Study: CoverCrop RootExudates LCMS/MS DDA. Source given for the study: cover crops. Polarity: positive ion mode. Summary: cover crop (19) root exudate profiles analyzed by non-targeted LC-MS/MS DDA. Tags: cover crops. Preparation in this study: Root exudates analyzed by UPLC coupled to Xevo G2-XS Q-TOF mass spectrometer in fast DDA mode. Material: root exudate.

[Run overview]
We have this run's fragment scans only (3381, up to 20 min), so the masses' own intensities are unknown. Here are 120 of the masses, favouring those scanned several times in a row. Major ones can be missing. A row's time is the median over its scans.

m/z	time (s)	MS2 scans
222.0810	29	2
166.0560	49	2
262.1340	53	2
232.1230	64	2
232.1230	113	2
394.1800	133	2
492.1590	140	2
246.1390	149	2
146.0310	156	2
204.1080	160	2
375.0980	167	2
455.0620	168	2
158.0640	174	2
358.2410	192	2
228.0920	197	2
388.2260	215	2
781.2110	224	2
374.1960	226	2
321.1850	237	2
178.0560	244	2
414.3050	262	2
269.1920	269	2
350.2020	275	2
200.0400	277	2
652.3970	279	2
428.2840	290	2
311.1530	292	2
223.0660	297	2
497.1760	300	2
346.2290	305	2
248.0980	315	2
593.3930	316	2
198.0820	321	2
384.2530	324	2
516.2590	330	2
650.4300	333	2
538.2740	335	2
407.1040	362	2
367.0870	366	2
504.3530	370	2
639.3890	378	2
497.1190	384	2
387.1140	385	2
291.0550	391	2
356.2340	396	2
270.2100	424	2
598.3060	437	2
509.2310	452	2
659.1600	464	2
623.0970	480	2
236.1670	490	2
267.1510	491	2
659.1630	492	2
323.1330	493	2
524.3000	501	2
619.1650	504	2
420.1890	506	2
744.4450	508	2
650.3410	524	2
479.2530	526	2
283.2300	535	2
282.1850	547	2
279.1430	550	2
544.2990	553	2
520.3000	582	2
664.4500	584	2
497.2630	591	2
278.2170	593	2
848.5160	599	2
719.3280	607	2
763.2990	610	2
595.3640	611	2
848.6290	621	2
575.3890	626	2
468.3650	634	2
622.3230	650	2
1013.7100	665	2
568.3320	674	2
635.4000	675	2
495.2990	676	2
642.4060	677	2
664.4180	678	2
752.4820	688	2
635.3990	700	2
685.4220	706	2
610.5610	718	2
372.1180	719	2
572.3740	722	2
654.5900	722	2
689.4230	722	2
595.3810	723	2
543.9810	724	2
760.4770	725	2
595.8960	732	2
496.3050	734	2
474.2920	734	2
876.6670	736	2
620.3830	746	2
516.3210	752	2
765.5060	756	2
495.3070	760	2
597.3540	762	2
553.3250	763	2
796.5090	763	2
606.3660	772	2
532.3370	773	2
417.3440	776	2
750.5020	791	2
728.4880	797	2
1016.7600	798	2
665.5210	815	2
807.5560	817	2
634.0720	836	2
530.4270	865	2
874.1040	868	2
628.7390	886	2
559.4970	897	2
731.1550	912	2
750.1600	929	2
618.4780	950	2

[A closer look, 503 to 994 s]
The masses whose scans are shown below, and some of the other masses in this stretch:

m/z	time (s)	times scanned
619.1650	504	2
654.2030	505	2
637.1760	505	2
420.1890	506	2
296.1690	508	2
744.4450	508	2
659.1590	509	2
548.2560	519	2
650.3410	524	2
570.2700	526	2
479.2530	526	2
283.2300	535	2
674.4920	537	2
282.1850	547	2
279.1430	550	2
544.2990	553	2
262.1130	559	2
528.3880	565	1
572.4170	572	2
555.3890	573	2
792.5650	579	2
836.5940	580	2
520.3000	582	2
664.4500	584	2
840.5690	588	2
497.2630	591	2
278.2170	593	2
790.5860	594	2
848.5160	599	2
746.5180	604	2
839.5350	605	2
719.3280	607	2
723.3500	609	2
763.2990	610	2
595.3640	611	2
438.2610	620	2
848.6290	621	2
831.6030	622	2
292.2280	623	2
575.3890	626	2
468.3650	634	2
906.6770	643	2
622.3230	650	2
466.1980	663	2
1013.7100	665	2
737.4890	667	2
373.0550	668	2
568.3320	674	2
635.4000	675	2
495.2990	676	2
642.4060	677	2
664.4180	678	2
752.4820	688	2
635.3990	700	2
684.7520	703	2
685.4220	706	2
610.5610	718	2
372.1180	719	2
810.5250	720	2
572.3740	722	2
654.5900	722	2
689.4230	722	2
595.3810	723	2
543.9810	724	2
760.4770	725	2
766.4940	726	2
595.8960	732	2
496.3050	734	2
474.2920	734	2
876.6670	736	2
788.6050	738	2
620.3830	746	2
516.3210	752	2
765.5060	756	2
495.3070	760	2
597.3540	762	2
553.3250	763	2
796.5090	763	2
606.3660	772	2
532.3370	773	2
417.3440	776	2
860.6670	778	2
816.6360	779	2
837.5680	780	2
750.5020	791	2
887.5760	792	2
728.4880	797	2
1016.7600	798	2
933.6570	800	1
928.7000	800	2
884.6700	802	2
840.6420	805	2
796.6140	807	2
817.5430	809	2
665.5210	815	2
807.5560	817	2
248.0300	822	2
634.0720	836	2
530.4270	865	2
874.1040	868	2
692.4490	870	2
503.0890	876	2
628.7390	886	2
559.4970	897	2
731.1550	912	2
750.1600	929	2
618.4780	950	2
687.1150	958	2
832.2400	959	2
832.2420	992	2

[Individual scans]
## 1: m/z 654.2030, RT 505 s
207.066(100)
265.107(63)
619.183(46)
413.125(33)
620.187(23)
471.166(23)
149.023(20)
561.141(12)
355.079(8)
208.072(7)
Ion formula probably C29H36NO16+. Another ion of the same compound would help confirm this. Confidence 0.78.
Peak formulas, by exact mass:
- 561.141 = C23H29O16+ (loss of C6H7N)
- 471.166 = C25H27O9+ (loss of C4H9NO7)
- 265.107 = C14H17O5+
- 207.066 = C11H11O4+
- 149.023 = C8H5O3+

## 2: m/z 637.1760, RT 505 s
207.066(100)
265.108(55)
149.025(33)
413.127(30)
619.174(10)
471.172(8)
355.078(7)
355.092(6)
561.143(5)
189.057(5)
Ion formula probably C29H33O16+. Confidence 0.55.
Peak formulas, by exact mass:
- 561.143 = C23H29O16+ (loss of C6H4)
- 265.108 = C14H17O5+
- 207.066 = C11H11O4+
- 149.025 = C8H5O3+

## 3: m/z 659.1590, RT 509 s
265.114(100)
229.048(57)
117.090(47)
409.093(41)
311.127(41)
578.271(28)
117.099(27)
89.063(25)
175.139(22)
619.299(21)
Ion formula probably C29H32NaO16+. This scan alone may not settle the call.

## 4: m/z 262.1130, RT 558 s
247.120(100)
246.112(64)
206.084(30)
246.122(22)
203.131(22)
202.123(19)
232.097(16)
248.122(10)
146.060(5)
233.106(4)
Likely calcium adduct ion: CaC10H24NO2S+. Confidence 0.55.

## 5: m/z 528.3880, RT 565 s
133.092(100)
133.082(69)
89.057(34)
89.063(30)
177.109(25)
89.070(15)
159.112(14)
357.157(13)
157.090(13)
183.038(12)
Ion formula probably C29H54NO7+. Some main peaks are unassigned, so the spectrum may be mixed.

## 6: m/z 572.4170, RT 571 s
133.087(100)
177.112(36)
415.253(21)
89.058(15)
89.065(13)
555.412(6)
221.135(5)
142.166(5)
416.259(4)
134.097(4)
Ion formula probably C31H58NO8+. This scan alone may not settle the call. Confidence 0.71.
Peak formulas, by exact mass:
- 134.097 = C9H12N+

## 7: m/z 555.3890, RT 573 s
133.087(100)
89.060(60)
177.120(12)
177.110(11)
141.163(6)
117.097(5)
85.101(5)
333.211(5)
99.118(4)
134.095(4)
Ion formula probably C31H55O8+. Another ion of the same compound would help confirm this. Confidence 0.76.
Peak formulas, by exact mass:
- 141.163 = C10H21+
- 85.101 = C6H13+

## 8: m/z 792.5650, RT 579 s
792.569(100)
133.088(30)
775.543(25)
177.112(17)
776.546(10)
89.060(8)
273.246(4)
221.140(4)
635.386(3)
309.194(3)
Ion formula probably C38H82NO15+. Confidence 0.85. Class: Organooxygen compounds.
Peak formulas, by exact mass:
- 792.569 = C38H82NO15+ precursor
- 775.543 = C38H79O15+ (loss of NH3)
- 635.386 = C28H59O15+ (loss of C10H23N)
- 221.140 = C10H21O5+
- 177.112 = C8H17O4+
- 89.060 = C4H9O2+

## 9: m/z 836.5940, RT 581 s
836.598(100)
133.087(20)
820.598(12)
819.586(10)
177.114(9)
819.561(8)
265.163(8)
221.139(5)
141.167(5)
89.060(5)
Composition C40H86NO16+; not identified further. This scan alone may not settle the call. Confidence 0.91.
Peak formulas, by exact mass:
- 836.598 = C40H86NO16+ precursor
- 819.561 = C40H83O16+ (loss of NH3)
- 265.163 = C12H25O6+
- 221.139 = C10H21O5+
- 133.087 = C6H13O3+
- 89.060 = C4H9O2+

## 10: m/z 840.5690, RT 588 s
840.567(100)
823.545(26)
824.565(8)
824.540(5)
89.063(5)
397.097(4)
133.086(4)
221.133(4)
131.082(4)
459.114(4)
Tentatively Triton X-100.14, CC(C)(C)CC(C)(C)c1ccc(OCCOCCOCCOCCOCCOCCOCCOCCOCCOCCOCCOCCOCCOCCO)cc1 (C42H78O15, [M+NH4]+). This scan alone may not settle the call. Confidence 0.54.
Chance of each structure for C42H78O15 [M+NH4]+:
- 0.54 Triton X-100.14, CC(C)(C)CC(C)(C)c1ccc(OCCOCCOCCOCCOCCOCCOCCOCCOCCOCCOCCOCCOCCOCCO)cc1
- 0.04 CCCCCCCCc1ccc(OCCOCCOCCOCCOCCOCCOCCOCCOCCOCCOCCOCCOCCOCCO)cc1
- 0.42 other
Peak formulas, by exact mass:
- 840.567 = C42H82NO15+ precursor
- 824.540 = C41H78NO15+ (loss of CH4)
- 823.545 = C42H79O15+ (loss of NH3)
- 397.097 = C14H21O13+
- 221.133 = C17H17+
- 133.086 = C6H13O3+

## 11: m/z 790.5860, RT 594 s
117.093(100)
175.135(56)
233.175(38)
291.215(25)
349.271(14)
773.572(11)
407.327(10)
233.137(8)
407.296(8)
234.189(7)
Ion formula probably C39H84NO14+. This scan alone may not settle the call. Confidence 0.72.
Peak formulas, by exact mass:
- 407.296 = C28H39O2+
- 349.271 = C22H37O3+
- 291.215 = C15H31O5+
- 233.175 = C12H25O4+
- 233.137 = C11H21O5+

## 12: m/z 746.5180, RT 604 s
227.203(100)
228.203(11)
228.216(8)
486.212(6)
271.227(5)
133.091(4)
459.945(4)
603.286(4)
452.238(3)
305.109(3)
Tentatively CCCCCCCCCCCC(=O)OCCOCCOCCOCCOCCOCCOCCOCCOCCOCCOCCOCCO or a related isomer (C36H72O14, [M+NH4]+). Confidence 0.67. Class: Fatty Acyls. This scan alone may not settle the call.
Peak formulas, by exact mass:
- 271.227 = C16H31O3+
- 227.203 = C14H27O2+

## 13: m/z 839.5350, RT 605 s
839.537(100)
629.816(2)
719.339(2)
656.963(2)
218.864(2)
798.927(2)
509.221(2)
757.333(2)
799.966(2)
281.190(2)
Ion formula probably C40H80NaO16+. Another ion of the same compound would help confirm this.

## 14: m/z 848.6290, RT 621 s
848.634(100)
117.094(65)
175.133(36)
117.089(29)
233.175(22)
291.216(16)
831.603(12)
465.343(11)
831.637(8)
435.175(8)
Ion C42H90NO15+, likely [M+NH4]+ of C42H86O15; structure open. This scan alone may not settle the call. Confidence 0.81.
Chance of each structure for C42H86O15 [M+NH4]+:
- 0.37 CC(O)COC(C)COC(C)COC(C)COC(C)COC(C)COC(C)COC(C)COC(C)COC(C)COC(C)COC(C)COC(C)COC(C)CO
- 0.63 other
Peak formulas, by exact mass:
- 848.634 = C42H90NO15+ precursor
- 831.603 = C42H87O15+ (loss of NH3)
- 465.343 = C24H49O8+
- 291.216 = C15H31O5+
- 233.175 = C12H25O4+
- 175.133 = C9H19O3+

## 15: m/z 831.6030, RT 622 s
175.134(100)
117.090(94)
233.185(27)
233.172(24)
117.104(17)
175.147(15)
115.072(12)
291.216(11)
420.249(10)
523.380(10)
Elutes with scan 14, and the two masses fit one molecule, C42H86O15, as [M+NH4]+ there and [M+H]+ here. [M+H]+ of C42H86O15, probably CC(O)COC(C)COC(C)COC(C)COC(C)COC(C)COC(C)COC(C)COC(C)COC(C)COC(C)COC(C)COC(C)COC(C)CO. Confidence 0.73. Class: Organooxygen compounds.
Chance of each structure for C42H86O15 [M+H]+:
- 0.73 CC(O)COC(C)COC(C)COC(C)COC(C)COC(C)COC(C)COC(C)COC(C)COC(C)COC(C)COC(C)COC(C)COC(C)CO
- 0.27 other
Peak formulas, by exact mass:
- 523.380 = C27H55O9+
- 291.216 = C15H31O5+
- 175.147 = C13H19+
- 175.134 = C9H19O3+
- 117.090 = C6H13O2+

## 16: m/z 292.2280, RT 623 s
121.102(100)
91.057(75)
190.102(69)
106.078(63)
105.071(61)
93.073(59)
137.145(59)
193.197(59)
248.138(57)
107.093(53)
Ion formula probably C18H30NO2+.

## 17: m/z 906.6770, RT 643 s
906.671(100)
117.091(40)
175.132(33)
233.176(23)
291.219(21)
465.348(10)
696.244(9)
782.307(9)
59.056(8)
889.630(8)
Ion formula probably C45H96NO16+. Confidence 0.74.
Peak formulas, by exact mass:
- 906.671 = C45H96NO16+ precursor
- 465.348 = C35H45+
- 233.176 = C12H25O4+
- 175.132 = C9H19O3+
- 117.091 = C6H13O2+

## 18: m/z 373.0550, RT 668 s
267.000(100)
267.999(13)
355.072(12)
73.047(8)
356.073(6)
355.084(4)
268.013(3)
Reads as siloxane background ion. Confidence 0.95.

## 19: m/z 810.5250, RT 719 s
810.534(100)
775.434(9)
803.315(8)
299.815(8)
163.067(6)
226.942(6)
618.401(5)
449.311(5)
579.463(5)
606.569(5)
Ion formula probably C42H78NNaO10P+.

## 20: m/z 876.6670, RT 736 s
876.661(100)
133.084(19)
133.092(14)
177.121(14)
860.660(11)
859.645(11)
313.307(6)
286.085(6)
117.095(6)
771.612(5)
Ion formula probably C44H94NO15+. This spectrum alone may not be enough to confirm it.

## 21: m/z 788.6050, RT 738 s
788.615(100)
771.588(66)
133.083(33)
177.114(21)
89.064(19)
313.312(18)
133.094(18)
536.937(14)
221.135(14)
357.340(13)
Ion formula probably C40H86NO13+.

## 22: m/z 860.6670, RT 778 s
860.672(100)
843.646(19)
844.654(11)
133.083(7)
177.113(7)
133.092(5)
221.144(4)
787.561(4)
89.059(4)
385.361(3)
Ion formula probably C44H94NO14+. This spectrum alone may not be enough to confirm it.

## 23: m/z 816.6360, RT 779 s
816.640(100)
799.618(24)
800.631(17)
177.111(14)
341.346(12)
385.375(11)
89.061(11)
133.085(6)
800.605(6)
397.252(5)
Ion formula probably C42H90NO13+. Confidence 0.64.
Peak formulas, by exact mass:
- 816.640 = C42H90NO13+ precursor
- 800.605 = C41H86NO13+ (loss of CH4)
- 799.618 = C42H87O13+ (loss of NH3)
- 177.111 = C8H17O4+
- 133.085 = C6H13O3+
- 89.061 = C4H9O2+

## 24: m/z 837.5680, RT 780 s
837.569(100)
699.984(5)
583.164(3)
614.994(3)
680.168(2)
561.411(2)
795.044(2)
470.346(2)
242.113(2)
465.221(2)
Ion formula probably C42H86KO13+. Another ion of the same compound would help confirm this.

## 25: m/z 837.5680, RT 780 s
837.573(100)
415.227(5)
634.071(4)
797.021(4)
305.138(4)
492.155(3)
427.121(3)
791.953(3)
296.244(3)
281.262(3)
Ion formula probably C42H86KO13+. Another ion of the same compound would help confirm this.

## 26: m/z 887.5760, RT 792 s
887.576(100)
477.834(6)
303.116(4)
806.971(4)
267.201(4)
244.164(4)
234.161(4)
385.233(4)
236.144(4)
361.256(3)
Ion formula probably C45H84NaO15+. Another ion of the same compound would help confirm this.

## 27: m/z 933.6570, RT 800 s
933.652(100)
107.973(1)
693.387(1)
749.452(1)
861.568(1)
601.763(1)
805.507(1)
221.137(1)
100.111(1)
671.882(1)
Ion formula probably C48H94NaO15+. Another ion of the same compound would help confirm this.

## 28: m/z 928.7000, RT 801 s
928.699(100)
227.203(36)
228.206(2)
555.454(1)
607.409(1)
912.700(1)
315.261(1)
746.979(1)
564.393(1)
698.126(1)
Ion formula probably C48H98NO15+.

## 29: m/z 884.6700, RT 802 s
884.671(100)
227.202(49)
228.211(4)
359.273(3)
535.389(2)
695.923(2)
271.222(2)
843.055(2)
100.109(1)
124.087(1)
Likely CCCCCCCCCCCC(=O)OCCOCCOCCOCCOCCOCCOCCOCCOCCOCCOCCOC(=O)CCCCCCCCCCC or a close isomer (C46H90O14, [M+NH4]+). This scan alone may not settle the call. Confidence 0.73.
Peak formulas, by exact mass:
- 884.671 = C46H94NO14+ precursor
- 535.389 = C28H55O9+
- 359.273 = C27H35+
- 227.202 = C14H27O2+

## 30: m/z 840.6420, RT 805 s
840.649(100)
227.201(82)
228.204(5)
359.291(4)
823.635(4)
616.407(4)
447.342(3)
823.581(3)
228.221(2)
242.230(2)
Likely CCCCCCCCCCCC(=O)OCCOCCOCCOCCOCCOCCOCCOCCOCCOCCOC(=O)CCCCCCCCCCC or a close isomer (C44H86O13, [M+NH4]+). Confidence 0.76.
Peak formulas, by exact mass:
- 840.649 = C44H90NO13+ precursor
- 227.201 = C14H27O2+

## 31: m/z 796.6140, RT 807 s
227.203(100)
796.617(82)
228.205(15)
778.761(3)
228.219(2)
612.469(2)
Ion formula probably C42H86NO12+. This scan alone may not settle the call. Some main peaks are unassigned, so the spectrum may be mixed.

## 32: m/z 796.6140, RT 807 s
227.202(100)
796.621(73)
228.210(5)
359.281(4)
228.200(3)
Tentatively CCCCCCCCCCCC(=O)OCCOCCOCCOCCOCCOCCOCCOCCOCCOC(=O)CCCCCCCCCCC or a related isomer (C42H82O12, [M+NH4]+). Confidence 0.56.
Peak formulas, by exact mass:
- 796.621 = C42H86NO12+ precursor
- 227.202 = C14H27O2+

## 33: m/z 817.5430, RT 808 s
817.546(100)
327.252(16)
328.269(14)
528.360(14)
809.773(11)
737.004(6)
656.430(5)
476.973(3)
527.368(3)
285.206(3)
Appears at about the same time as scan 32, and the two masses fit one molecule, C42H82O12, as [M+NH4]+ there and [M+K]+ here. That would make the ion C42H82KO12+.

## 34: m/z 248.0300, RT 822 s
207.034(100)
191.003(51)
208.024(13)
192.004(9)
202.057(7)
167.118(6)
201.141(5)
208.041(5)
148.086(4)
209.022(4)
Reads as siloxane background ion. Confidence 0.95.

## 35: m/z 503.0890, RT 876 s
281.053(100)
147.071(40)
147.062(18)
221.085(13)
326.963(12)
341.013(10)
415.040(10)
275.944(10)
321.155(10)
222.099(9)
Reads as siloxane background ion. Confidence 0.95.

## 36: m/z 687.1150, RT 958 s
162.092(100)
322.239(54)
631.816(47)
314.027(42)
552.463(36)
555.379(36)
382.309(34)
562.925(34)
Tentatively tranimilast, CS(=O)(=O)Nc1ccc(C(=O)OC(Cc2c(Cl)c[n+]([O-])cc2Cl)c2ccc(OC(F)F)c(OCC3CC3)c2)cc1OCC1CC1 or a related isomer (C30H30Cl2F2N2O8S, [M+H]+). Confidence 0.65.
Chance of each structure for C30H30Cl2F2N2O8S [M+H]+:
- 0.40 tranimilast, CS(=O)(=O)Nc1ccc(C(=O)OC(Cc2c(Cl)c[n+]([O-])cc2Cl)c2ccc(OC(F)F)c(OCC3CC3)c2)cc1OCC1CC1
- 0.60 other

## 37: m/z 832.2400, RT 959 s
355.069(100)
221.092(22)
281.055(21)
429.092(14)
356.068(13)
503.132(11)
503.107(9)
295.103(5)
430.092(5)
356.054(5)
Reads as siloxane background ion. This scan alone may not settle the call. Confidence 0.93.

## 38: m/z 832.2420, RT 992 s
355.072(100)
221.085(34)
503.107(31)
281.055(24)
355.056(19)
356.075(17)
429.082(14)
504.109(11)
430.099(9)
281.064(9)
Reads as siloxane background ion. This scan alone may not settle the call. Confidence 0.93.

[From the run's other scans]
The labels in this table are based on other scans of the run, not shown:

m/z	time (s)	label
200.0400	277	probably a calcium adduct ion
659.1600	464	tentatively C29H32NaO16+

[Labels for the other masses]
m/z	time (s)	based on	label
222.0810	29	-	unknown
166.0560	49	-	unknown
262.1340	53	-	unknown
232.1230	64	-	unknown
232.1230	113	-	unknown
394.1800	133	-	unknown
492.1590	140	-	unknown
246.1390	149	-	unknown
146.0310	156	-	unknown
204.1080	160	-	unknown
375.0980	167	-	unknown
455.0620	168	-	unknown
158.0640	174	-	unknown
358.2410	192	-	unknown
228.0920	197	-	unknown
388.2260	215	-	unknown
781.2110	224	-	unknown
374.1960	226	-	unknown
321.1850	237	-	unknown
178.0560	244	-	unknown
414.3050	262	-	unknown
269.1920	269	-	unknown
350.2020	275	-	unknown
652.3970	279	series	probably an ethoxylated polymer, one of a series 44.026 Da apart in neutral mass
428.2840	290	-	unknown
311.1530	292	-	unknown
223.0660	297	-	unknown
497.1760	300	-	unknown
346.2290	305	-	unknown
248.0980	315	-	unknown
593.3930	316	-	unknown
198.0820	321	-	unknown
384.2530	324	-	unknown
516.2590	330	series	probably an ethoxylated polymer, one of a series 44.026 Da apart in neutral mass
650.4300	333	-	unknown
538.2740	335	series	probably an ethoxylated polymer, one of a series 44.026 Da apart in neutral mass
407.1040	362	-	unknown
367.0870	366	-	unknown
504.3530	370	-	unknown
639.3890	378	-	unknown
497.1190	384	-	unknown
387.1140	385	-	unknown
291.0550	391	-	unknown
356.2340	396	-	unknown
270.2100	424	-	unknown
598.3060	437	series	probably an ethoxylated polymer, one of a series 44.026 Da apart in neutral mass
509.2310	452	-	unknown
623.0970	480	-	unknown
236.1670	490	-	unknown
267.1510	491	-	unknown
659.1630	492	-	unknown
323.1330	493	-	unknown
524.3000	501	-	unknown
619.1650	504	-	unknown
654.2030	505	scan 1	tentatively C29H36NO16+
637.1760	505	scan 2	tentatively C29H33O16+
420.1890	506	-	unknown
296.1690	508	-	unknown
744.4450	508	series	probably an ethoxylated polymer, one of a series 44.026 Da apart in neutral mass
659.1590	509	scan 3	tentatively C29H32NaO16+
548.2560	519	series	probably an ethoxylated polymer, one of a series 44.026 Da apart in neutral mass
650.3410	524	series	probably an ethoxylated polymer, one of a series 44.026 Da apart in neutral mass
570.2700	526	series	probably an ethoxylated polymer, one of a series 44.026 Da apart in neutral mass
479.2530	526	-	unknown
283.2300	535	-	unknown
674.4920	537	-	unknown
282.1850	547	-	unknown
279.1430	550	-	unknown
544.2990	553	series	probably an ethoxylated polymer, one of a series 44.026 Da apart in neutral mass
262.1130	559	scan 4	probably a calcium adduct ion
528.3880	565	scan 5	tentatively C29H54NO7+ (the spectrum may be mixed)
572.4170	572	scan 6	tentatively C31H58NO8+
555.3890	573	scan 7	tentatively C31H55O8+
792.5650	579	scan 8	tentatively C38H82NO15+
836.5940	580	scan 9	probably C40H86NO16+
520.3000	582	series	probably an ethoxylated polymer, one of a series 44.026 Da apart in neutral mass
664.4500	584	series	probably an ethoxylated polymer, one of a series 44.026 Da apart in neutral mass
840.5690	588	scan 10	tentatively Triton X-100.14, C42H78O15 [M+NH4]+, usually a lab contaminant
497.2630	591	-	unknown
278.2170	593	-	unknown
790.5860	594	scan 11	tentatively C39H84NO14+
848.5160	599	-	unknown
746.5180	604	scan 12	tentatively CCCCCCCCCCCC(=O)OCCOCCOCCOCCOCCOCCOCCOCCOCCOCCOCCOCCO or an isomer, C36H72O14 [M+NH4]+, usually a lab contaminant
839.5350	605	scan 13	tentatively C40H80NaO16+
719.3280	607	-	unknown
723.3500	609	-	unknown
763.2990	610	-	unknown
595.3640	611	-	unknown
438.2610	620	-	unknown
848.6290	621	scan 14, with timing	probably [M+NH4]+ of the molecule that gives 831.6030 (C42H86O15), usually a lab contaminant
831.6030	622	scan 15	likely CC(O)COC(C)COC(C)COC(C)COC(C)COC(C)COC(C)COC(C)COC(C)COC(C)COC(C)COC(C)COC(C)COC(C)CO, C42H86O15 [M+H]+, usually a lab contaminant
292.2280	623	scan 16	tentatively C18H30NO2+
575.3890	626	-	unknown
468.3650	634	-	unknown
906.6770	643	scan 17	tentatively C45H96NO16+
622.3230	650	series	probably an ethoxylated polymer, one of a series 44.026 Da apart in neutral mass
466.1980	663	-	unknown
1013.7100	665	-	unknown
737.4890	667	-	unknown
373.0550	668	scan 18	probably a siloxane background ion
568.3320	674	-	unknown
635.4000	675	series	probably an ethoxylated polymer, one of a series 44.026 Da apart in neutral mass
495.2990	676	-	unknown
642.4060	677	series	probably an ethoxylated polymer, one of a series 44.026 Da apart in neutral mass
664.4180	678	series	probably an ethoxylated polymer, one of a series 44.026 Da apart in neutral mass
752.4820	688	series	probably an ethoxylated polymer, one of a series 44.026 Da apart in neutral mass
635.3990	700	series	probably an ethoxylated polymer, one of a series 44.026 Da apart in neutral mass
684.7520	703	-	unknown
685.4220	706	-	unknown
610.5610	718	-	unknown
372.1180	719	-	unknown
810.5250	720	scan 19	tentatively C42H78NNaO10P+
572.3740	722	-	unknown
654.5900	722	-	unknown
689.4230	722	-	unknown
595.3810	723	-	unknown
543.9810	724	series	probably an ethoxylated polymer, one of a series 44.026 Da apart in neutral mass
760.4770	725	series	probably an ethoxylated polymer, one of a series 44.026 Da apart in neutral mass
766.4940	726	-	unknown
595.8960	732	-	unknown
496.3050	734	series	probably an ethoxylated polymer, one of a series 44.026 Da apart in neutral mass
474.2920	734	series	probably an ethoxylated polymer, one of a series 44.026 Da apart in neutral mass
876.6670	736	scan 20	tentatively C44H94NO15+
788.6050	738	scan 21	tentatively C40H86NO13+
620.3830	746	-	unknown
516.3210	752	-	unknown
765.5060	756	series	probably an ethoxylated polymer, one of a series 44.026 Da apart in neutral mass
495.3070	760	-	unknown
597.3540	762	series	probably an ethoxylated polymer, one of a series 44.026 Da apart in neutral mass
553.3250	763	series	probably an ethoxylated polymer, one of a series 44.026 Da apart in neutral mass
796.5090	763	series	probably an ethoxylated polymer, one of a series 44.026 Da apart in neutral mass
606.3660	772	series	probably an ethoxylated polymer, one of a series 44.026 Da apart in neutral mass
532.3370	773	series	probably an ethoxylated polymer, one of a series 44.026 Da apart in neutral mass
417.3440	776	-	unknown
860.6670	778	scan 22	tentatively C44H94NO14+
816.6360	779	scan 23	tentatively C42H90NO13+
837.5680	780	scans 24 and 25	tentatively C42H86KO13+
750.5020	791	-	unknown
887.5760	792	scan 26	tentatively C45H84NaO15+
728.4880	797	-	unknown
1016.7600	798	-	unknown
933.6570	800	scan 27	tentatively C48H94NaO15+
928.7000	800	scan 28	tentatively C48H98NO15+
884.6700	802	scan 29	likely CCCCCCCCCCCC(=O)OCCOCCOCCOCCOCCOCCOCCOCCOCCOCCOCCOC(=O)CCCCCCCCCCC or an isomer, C46H90O14 [M+NH4]+, usually a lab contaminant
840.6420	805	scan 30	likely CCCCCCCCCCCC(=O)OCCOCCOCCOCCOCCOCCOCCOCCOCCOCCOC(=O)CCCCCCCCCCC or an isomer, C44H86O13 [M+NH4]+, usually a lab contaminant
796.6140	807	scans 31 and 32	tentatively CCCCCCCCCCCC(=O)OCCOCCOCCOCCOCCOCCOCCOCCOCCOC(=O)CCCCCCCCCCC or an isomer, C42H82O12 [M+NH4]+, usually a lab contaminant
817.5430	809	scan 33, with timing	probably [M+K]+ of the molecule that gives 796.6140 (C42H82O12), usually a lab contaminant
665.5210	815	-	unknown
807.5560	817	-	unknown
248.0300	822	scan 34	probably a siloxane background ion
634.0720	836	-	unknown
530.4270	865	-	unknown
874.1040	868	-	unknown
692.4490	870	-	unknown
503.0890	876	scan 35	probably a siloxane background ion
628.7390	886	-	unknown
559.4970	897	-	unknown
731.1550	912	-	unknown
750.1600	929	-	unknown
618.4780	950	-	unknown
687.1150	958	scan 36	tentatively tranimilast or an isomer, C30H30Cl2F2N2O8S [M+H]+
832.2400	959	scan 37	probably a siloxane background ion
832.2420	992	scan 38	probably a siloxane background ion

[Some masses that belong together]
- At 622 s, 2 masses probably come from one molecule, likely CC(O)COC(C)COC(C)COC(C)COC(C)COC(C)COC(C)COC(C)COC(C)COC(C)COC(C)COC(C)COC(C)COC(C)CO (C42H86O15), usually a lab contaminant: 831.6030 [M+H]+ and 848.6290 [M+NH4]+.
- At 807 s, 2 masses probably come from one molecule, tentatively CCCCCCCCCCCC(=O)OCCOCCOCCOCCOCCOCCOCCOCCOCCOC(=O)CCCCCCCCCCC or an isomer (C42H82O12), usually a lab contaminant: 796.6140 [M+NH4]+ and 817.5430 [M+K]+.